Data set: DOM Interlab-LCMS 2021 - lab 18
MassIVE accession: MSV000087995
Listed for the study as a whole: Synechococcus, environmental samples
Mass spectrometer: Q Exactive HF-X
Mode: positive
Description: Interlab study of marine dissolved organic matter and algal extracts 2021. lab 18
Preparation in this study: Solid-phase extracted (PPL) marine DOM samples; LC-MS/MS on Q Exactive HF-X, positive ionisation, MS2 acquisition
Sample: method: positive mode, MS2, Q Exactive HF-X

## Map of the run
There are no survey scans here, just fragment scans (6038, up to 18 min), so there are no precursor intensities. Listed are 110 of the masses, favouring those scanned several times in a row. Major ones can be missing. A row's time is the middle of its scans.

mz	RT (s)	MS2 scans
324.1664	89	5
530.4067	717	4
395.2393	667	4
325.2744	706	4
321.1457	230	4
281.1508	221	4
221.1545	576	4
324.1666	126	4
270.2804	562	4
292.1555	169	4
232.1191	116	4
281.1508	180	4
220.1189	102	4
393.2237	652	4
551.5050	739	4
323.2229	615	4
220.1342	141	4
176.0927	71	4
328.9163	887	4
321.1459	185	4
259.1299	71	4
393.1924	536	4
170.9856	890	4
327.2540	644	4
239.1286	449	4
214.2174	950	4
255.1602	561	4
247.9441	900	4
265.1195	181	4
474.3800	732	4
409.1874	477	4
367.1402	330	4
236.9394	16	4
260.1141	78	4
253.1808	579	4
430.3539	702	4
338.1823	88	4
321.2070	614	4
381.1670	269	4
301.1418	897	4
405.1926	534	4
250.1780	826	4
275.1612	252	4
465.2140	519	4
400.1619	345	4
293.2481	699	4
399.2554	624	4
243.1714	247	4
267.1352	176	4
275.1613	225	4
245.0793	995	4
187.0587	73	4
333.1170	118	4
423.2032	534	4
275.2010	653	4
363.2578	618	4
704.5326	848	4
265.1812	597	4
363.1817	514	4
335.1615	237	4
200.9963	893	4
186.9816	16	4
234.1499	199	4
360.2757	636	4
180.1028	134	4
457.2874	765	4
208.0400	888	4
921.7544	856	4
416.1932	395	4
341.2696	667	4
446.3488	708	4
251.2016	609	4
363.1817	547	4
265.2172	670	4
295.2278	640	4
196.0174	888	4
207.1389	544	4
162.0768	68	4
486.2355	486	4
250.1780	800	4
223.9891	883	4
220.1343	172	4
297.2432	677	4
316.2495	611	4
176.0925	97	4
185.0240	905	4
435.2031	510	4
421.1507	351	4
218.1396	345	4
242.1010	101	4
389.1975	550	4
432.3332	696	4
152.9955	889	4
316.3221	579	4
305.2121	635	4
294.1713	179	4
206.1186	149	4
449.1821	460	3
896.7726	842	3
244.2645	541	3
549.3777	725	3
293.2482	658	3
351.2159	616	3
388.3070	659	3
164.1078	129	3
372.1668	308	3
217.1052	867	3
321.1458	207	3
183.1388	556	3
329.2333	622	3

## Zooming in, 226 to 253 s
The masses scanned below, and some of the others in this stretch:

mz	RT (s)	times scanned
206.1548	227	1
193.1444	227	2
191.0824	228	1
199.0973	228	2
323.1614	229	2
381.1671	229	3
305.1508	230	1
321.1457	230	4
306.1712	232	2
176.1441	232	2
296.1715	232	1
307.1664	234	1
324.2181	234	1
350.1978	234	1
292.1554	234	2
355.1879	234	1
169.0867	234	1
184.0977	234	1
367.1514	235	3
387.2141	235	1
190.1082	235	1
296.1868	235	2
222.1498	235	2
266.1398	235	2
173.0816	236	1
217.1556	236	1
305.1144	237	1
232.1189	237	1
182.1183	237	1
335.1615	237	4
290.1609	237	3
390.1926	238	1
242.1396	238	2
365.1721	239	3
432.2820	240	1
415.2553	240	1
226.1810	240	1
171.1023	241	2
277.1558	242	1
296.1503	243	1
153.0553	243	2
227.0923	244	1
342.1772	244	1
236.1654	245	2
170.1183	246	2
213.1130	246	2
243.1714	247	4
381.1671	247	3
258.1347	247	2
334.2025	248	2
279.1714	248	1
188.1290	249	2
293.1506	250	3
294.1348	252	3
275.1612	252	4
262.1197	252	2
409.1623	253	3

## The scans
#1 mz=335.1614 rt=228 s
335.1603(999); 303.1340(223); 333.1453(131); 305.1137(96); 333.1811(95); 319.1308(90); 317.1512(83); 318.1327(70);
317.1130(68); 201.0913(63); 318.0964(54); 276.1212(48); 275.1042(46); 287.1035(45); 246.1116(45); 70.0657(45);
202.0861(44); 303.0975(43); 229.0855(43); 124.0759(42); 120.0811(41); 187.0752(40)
The ion is C17H23N2O5+. (p = 0.94).
Peaks: m/z 70.0657 C4H8N+; m/z 120.0811 C8H10N+; m/z 124.0759 C7H10NO+; m/z 187.0752 C12H11O2+; m/z 201.0913 C13H13O2+; m/z 202.0861 C12H12NO2+; m/z 229.0855 C14H13O3+; m/z 246.1116 C14H16NO3+; m/z 275.1042 C14H15N2O4+; m/z 287.1035 C15H15N2O4+; m/z 303.1340 C16H19N2O4+; m/z 305.1137 C15H17N2O5+; m/z 317.1512 C17H21N2O4+; m/z 318.1327 C17H20NO5+; m/z 319.1308 C16H19N2O5+; m/z 335.1603 C17H23N2O5+ precursor

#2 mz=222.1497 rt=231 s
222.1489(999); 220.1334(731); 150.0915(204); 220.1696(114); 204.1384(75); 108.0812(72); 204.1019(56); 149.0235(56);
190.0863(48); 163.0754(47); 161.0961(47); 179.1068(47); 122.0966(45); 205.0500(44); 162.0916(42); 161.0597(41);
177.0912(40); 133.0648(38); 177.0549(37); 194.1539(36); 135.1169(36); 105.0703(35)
The ion is C13H20NO2+.

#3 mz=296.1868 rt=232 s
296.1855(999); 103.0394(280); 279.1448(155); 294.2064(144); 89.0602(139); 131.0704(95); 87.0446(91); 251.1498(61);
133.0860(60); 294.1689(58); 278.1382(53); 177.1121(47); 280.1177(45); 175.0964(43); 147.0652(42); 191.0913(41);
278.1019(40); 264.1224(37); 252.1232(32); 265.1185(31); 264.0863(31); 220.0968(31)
The ion is C16H26NO4+. (p = 0.91).
Peaks: m/z 87.0446 C4H7O2+; m/z 103.0394 C4H7O3+; m/z 131.0704 C6H11O3+; m/z 147.0652 C6H11O4+; m/z 175.0964 C8H15O4+; m/z 252.1232 C13H18NO4+; m/z 296.1855 C16H26NO4+ precursor

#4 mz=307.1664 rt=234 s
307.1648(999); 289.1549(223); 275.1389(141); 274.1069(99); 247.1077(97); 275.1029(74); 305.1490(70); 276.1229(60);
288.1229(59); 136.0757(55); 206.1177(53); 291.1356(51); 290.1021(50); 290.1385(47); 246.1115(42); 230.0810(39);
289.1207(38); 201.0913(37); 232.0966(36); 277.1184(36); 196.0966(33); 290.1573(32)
The ion is C16H23N2O4+. (p = 0.98).
Peaks: m/z 136.0757 C8H10NO+; m/z 196.0966 C10H14NO3+; m/z 201.0913 C13H13O2+; m/z 206.1177 C12H16NO2+; m/z 230.0810 C13H12NO3+; m/z 232.0966 C13H14NO3+; m/z 246.1115 C14H16NO3+; m/z 247.1077 C13H15N2O3+; m/z 275.1389 C15H19N2O3+; m/z 276.1229 C15H18NO4+; m/z 277.1184 C14H17N2O4+; m/z 289.1549 C16H21N2O3+; m/z 290.1385 C16H20NO4+; m/z 291.1356 C15H19N2O4+; m/z 307.1648 C16H23N2O4+ precursor

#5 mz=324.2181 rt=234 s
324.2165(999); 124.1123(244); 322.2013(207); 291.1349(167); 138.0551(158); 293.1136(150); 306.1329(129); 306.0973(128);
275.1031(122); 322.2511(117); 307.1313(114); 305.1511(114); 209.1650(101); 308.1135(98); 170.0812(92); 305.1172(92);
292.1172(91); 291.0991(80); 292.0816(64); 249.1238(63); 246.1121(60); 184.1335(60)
Ion formula probably C18H30NO4+.

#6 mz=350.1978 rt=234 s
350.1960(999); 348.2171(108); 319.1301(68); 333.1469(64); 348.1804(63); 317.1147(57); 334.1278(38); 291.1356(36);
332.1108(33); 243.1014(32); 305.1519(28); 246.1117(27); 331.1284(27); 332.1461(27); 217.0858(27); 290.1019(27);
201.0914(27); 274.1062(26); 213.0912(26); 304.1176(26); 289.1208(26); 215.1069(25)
Reads as metal adduct ion. (p = 0.55)

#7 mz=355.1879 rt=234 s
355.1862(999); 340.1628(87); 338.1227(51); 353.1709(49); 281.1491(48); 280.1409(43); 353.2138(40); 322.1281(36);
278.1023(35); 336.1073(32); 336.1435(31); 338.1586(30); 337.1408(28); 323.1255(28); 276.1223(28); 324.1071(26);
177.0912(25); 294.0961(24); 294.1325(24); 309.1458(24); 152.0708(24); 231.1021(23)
Reads as metal adduct ion. (p = 0.62)

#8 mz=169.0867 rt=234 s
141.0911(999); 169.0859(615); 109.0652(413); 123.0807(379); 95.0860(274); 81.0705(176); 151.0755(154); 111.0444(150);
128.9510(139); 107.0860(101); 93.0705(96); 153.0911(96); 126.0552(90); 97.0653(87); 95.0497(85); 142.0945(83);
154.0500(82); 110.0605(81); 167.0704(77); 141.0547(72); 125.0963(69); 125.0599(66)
The ion is C9H13O3+. (p = 1.00).
Peaks: m/z 81.0705 C6H9+; m/z 93.0705 C7H9+; m/z 95.0497 C6H7O+; m/z 95.0860 C7H11+; m/z 97.0653 C6H9O+; m/z 107.0860 C8H11+; m/z 109.0652 C7H9O+; m/z 111.0444 C6H7O2+; m/z 123.0807 C8H11O+; m/z 125.0599 C7H9O2+; m/z 125.0963 C8H13O+; m/z 141.0547 C7H9O3+; m/z 141.0911 C8H13O2+; m/z 151.0755 C9H11O2+; m/z 169.0859 C9H13O3+ precursor

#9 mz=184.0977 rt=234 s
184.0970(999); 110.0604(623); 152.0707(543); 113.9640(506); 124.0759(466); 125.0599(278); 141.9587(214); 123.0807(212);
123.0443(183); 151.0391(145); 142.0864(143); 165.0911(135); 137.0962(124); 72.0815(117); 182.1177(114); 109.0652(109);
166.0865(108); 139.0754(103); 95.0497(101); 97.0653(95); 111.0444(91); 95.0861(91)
The ion is C9H14NO3+. (p = 1.00).
Peaks: m/z 72.0815 C4H10N+; m/z 95.0497 C6H7O+; m/z 95.0861 C7H11+; m/z 97.0653 C6H9O+; m/z 109.0652 C7H9O+; m/z 110.0604 C6H8NO+; m/z 111.0444 C6H7O2+; m/z 123.0443 C7H7O2+; m/z 123.0807 C8H11O+; m/z 124.0759 C7H10NO+; m/z 125.0599 C7H9O2+; m/z 139.0754 C8H11O2+; m/z 142.0864 C7H12NO2+; m/z 152.0707 C8H10NO2+; m/z 166.0865 C9H12NO2+; m/z 184.0970 C9H14NO3+ precursor

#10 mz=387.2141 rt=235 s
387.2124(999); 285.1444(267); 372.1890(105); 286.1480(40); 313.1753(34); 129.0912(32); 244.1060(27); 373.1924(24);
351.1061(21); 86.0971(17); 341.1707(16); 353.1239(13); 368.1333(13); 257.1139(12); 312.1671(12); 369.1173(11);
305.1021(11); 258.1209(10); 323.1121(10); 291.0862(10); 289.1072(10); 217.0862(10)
Ranked ion formulas (unconfirmed): C18H31N2O7+, score 0.12. By mass alone: 86.0971 C5H12N+.

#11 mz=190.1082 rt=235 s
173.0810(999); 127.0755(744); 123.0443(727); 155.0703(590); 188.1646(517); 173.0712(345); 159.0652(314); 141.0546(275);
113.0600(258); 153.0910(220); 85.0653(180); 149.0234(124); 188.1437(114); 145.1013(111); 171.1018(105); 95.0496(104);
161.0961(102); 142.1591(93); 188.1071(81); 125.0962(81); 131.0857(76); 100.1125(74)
Likely formula C8H12O4 ([M+NH4]+, ion C8H16NO4+). (p = 0.92).
Peaks: m/z 85.0653 C5H9O+; m/z 95.0496 C6H7O+; m/z 113.0600 C6H9O2+; m/z 123.0443 C7H7O2+; m/z 127.0755 C7H11O2+; m/z 141.0546 C7H9O3+; m/z 155.0703 C8H11O3+; m/z 159.0652 C7H11O4+; m/z 173.0810 C8H13O4+
Ranked candidates for C8H12O4 [M+NH4]+: methyl 5,5-dimethyl-2-oxooxolane-3-carboxylate, COC(=O)C1CC(C)(C)OC1=O (12%); methyl (2R,3R)-2,3-dimethyl-5-oxooxolane-2-carboxylate, COC(=O)C1(C)OC(=O)CC1C (3%); not listed (85%)

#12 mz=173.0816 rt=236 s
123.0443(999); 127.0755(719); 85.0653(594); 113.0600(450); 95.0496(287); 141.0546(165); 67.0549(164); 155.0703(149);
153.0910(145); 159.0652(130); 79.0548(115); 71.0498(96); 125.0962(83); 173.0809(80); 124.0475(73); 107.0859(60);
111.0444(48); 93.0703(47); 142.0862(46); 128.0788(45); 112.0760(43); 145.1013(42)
The ion is C8H13O4+. (p = 1.00).
Peaks: m/z 67.0549 C5H7+; m/z 71.0498 C4H7O+; m/z 79.0548 C6H7+; m/z 85.0653 C5H9O+; m/z 93.0703 C7H9+; m/z 95.0496 C6H7O+; m/z 111.0444 C6H7O2+; m/z 113.0600 C6H9O2+; m/z 123.0443 C7H7O2+; m/z 127.0755 C7H11O2+; m/z 141.0546 C7H9O3+; m/z 155.0703 C8H11O3+; m/z 159.0652 C7H11O4+; m/z 173.0809 C8H13O4+ precursor

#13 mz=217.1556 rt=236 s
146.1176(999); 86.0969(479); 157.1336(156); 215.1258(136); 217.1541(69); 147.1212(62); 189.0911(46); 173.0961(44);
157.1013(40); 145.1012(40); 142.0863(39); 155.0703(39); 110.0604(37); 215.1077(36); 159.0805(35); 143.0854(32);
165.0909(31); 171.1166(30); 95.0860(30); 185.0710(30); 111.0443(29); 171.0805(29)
Likely formula C10H20N2O3 ([M+H]+, ion C10H21N2O3+). (p = 0.94). Class: Carboxylic acids and derivatives.
Peaks: m/z 86.0969 C5H12N+; m/z 146.1176 C7H16NO2+; m/z 157.1336 C8H17N2O+; m/z 217.1541 C10H21N2O3+ precursor

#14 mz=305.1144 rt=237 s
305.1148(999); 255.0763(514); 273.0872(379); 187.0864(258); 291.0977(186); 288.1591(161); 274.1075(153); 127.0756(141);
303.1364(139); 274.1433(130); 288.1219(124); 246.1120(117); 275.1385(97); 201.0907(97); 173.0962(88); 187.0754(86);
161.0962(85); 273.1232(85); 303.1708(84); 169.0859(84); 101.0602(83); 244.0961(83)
Ion formula probably C15H17N2O5+. (p = 0.57).
Peaks: m/z 101.0602 C5H9O2+; m/z 127.0756 C7H11O2+; m/z 161.0962 C11H13O+; m/z 169.0859 C9H13O3+; m/z 173.0962 C12H13O+; m/z 187.0754 C12H11O2+; m/z 187.0864 C11H11N2O+; m/z 201.0907 C13H13O2+; m/z 244.0961 C14H14NO3+; m/z 246.1120 C14H16NO3+; m/z 255.0763 C14H11N2O3+; m/z 273.0872 C14H13N2O4+; m/z 291.0977 C14H15N2O5+; m/z 305.1148 C15H17N2O5+ precursor
Ranked candidates for C15H16N2O5 [M+H]+: COC(=O)c1ccccc1Nc1c(NCC(C)O)c(=O)c1=O (7%); COC(=O)c1ccccc1NC(=O)c1cc(CC(C)O)on1 (in silico) (3%); not listed (90%)

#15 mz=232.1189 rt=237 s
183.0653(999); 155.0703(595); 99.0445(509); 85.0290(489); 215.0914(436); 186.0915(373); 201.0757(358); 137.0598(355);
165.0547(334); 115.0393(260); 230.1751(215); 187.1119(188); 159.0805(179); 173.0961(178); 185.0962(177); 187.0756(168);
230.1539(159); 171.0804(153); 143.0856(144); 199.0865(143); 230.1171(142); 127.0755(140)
Likely formula C10H14O5 ([M+NH4]+, ion C10H18NO5+). (p = 0.99).
Peaks: m/z 85.0290 C4H5O2+; m/z 99.0445 C5H7O2+; m/z 115.0393 C5H7O3+; m/z 127.0755 C7H11O2+; m/z 137.0598 C8H9O2+; m/z 155.0703 C8H11O3+; m/z 165.0547 C9H9O3+; m/z 183.0653 C9H11O4+; m/z 201.0757 C9H13O5+; m/z 215.0914 C10H15O5+

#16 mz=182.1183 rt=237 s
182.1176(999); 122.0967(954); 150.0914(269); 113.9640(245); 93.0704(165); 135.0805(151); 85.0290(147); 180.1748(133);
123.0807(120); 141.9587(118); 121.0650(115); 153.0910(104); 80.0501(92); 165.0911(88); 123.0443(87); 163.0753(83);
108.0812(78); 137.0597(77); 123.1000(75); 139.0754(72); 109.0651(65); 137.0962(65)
Likely formula C10H15NO2 ([M+H]+, ion C10H16NO2+). (p = 0.86).
Peaks: m/z 80.0501 C5H6N+; m/z 85.0290 C4H5O2+; m/z 93.0704 C7H9+; m/z 108.0812 C7H10N+; m/z 109.0651 C7H9O+; m/z 121.0650 C8H9O+; m/z 122.0967 C8H12N+; m/z 123.0443 C7H7O2+; m/z 123.0807 C8H11O+; m/z 135.0805 C9H11O+; m/z 137.0597 C8H9O2+; m/z 137.0962 C9H13O+; m/z 139.0754 C8H11O2+; m/z 150.0914 C9H12NO+; m/z 153.0910 C9H13O2+; m/z 165.0911 C10H13O2+; m/z 182.1176 C10H16NO2+ precursor

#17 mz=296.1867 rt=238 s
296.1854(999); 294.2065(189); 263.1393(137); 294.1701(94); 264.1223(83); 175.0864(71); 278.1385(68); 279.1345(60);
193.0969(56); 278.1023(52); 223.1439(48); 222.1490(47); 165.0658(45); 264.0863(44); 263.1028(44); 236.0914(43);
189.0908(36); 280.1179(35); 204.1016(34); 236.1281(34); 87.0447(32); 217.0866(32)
Ion formula probably C16H26NO4+.

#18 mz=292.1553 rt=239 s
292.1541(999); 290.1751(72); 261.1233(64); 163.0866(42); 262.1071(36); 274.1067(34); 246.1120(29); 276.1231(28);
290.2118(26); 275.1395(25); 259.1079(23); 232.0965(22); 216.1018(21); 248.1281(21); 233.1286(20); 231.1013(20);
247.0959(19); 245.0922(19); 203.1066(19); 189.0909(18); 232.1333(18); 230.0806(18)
Ion formula probably C16H22NO4+. (p = 0.59).
Peaks: m/z 189.0909 C12H13O2+; m/z 203.1066 C13H15O2+; m/z 216.1018 C13H14NO2+; m/z 230.0806 C13H12NO3+; m/z 231.1013 C14H15O3+; m/z 232.0965 C13H14NO3+; m/z 232.1333 C14H18NO2+; m/z 246.1120 C14H16NO3+; m/z 247.0959 C14H15O4+; m/z 248.1281 C14H18NO3+; m/z 262.1071 C14H16NO4+; m/z 276.1231 C15H18NO4+; m/z 292.1541 C16H22NO4+ precursor

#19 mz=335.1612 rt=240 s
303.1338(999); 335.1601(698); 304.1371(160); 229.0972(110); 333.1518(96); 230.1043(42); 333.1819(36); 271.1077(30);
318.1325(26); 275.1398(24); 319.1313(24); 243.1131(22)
Ion formula probably C17H23N2O5+. (p = 0.82).
Peaks: m/z 229.0972 C13H13N2O2+; m/z 303.1338 C16H19N2O4+; m/z 335.1601 C17H23N2O5+ precursor

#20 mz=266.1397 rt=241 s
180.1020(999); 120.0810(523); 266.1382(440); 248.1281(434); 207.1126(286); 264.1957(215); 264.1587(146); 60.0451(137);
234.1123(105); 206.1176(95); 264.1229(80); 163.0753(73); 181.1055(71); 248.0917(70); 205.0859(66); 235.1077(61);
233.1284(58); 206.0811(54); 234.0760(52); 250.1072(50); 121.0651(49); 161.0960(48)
The ion is C14H20NO4+. (p = 0.99). Class: Carboxylic acids and derivatives.
Peaks: m/z 60.0451 C2H6NO+; m/z 120.0810 C8H10N+; m/z 121.0651 C8H9O+; m/z 161.0960 C11H13O+; m/z 163.0753 C10H11O2+; m/z 180.1020 C10H14NO2+; m/z 205.0859 C12H13O3+; m/z 206.0811 C11H12NO3+; m/z 206.1176 C12H16NO2+; m/z 234.1123 C13H16NO3+; m/z 248.1281 C14H18NO3+; m/z 250.1072 C13H16NO4+; m/z 266.1382 C14H20NO4+ precursor

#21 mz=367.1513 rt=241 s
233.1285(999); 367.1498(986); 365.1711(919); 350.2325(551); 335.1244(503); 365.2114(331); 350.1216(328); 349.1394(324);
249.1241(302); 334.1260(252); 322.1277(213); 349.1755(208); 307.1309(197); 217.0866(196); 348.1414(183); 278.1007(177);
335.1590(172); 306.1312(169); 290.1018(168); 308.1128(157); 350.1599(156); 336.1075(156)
Neutral losses: H2O to 349.1394, CH5N to 336.1075, CH4O to 335.1244, C2H4O2 to 307.1309.

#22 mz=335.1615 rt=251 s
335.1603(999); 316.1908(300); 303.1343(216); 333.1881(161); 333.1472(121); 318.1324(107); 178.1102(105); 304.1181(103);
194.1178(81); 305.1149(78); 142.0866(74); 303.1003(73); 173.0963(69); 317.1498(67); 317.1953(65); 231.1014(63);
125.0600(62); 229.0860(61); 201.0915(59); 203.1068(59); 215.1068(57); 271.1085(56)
Ion formula probably C17H23N2O5+. A better scan would help confirm this. (p = 0.78).
Peaks: m/z 125.0600 C7H9O2+; m/z 142.0866 C7H12NO2+; m/z 173.0963 C12H13O+; m/z 178.1102 C10H14N2O+•; m/z 194.1178 C11H16NO2+; m/z 201.0915 C13H13O2+; m/z 203.1068 C13H15O2+; m/z 215.1068 C14H15O2+; m/z 229.0860 C14H13O3+; m/z 231.1014 C14H15O3+; m/z 271.1085 C15H15N2O3+; m/z 303.1343 C16H19N2O4+; m/z 304.1181 C16H18NO5+; m/z 305.1149 C15H17N2O5+; m/z 317.1498 C17H21N2O4+; m/z 318.1324 C17H20NO5+; m/z 335.1603 C17H23N2O5+ precursor

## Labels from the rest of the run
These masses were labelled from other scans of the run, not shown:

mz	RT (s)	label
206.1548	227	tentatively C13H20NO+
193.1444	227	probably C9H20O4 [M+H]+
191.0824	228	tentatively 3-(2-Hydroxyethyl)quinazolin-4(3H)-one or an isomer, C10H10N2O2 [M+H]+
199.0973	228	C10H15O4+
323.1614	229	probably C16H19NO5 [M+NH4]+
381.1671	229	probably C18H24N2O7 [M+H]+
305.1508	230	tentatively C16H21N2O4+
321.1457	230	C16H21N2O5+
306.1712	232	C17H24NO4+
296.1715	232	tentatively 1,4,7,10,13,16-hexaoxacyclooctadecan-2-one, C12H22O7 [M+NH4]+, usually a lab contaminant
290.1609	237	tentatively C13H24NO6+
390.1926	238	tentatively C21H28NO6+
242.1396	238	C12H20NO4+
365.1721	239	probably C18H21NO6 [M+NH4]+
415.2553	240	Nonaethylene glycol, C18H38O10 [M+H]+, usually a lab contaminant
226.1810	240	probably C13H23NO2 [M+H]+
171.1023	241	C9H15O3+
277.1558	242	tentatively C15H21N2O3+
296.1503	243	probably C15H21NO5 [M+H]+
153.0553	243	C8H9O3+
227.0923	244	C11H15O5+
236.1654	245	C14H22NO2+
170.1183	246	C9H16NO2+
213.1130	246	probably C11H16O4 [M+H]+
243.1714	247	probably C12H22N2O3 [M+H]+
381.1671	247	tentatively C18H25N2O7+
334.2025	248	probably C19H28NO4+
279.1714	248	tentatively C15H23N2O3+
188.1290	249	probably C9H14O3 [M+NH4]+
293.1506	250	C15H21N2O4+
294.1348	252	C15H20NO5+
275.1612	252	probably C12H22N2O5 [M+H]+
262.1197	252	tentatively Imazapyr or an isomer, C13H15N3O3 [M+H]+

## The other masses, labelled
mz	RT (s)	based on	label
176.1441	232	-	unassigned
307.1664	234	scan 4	C16H23N2O4+
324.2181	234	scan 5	tentatively C18H30NO4+
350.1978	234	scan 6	probably a metal adduct ion
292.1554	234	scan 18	tentatively C16H22NO4+
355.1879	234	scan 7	probably a metal adduct ion
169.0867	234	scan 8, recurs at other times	C9H13O3+ (perhaps background, or a peak's tail)
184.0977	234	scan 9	C9H14NO3+
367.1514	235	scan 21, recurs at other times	unassigned (perhaps background, or a peak's tail)
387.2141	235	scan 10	unassigned
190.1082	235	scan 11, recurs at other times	probably C8H12O4 [M+NH4]+ (perhaps background, or a peak's tail)
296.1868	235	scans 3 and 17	C16H26NO4+
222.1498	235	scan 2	probably C13H20NO2+
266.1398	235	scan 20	C14H20NO4+
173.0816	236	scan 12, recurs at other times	C8H13O4+ (perhaps background, or a peak's tail)
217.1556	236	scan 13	probably C10H20N2O3 [M+H]+
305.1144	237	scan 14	tentatively C15H17N2O5+
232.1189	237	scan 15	probably C10H14O5 [M+NH4]+
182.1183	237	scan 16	probably C10H15NO2 [M+H]+
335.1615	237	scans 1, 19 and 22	C17H23N2O5+
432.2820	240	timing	probably [M+NH4]+ of the molecule that gives 415.2553 (Nonaethylene glycol), usually a lab contaminant
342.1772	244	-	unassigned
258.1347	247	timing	probably [M+H-NH3]+ of the molecule that gives 275.1612 (C12H22N2O5)
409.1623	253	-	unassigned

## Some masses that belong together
- At 240 s, 2 masses probably come from one molecule, Nonaethylene glycol (C18H38O10), usually a lab contaminant: 415.2553 [M+H]+ and 432.2820 [M+NH4]+.
- At 252 s, 2 masses probably come from one molecule, C12H22N2O5: 275.1612 [M+H]+ and 258.1347 [M+H-NH3]+.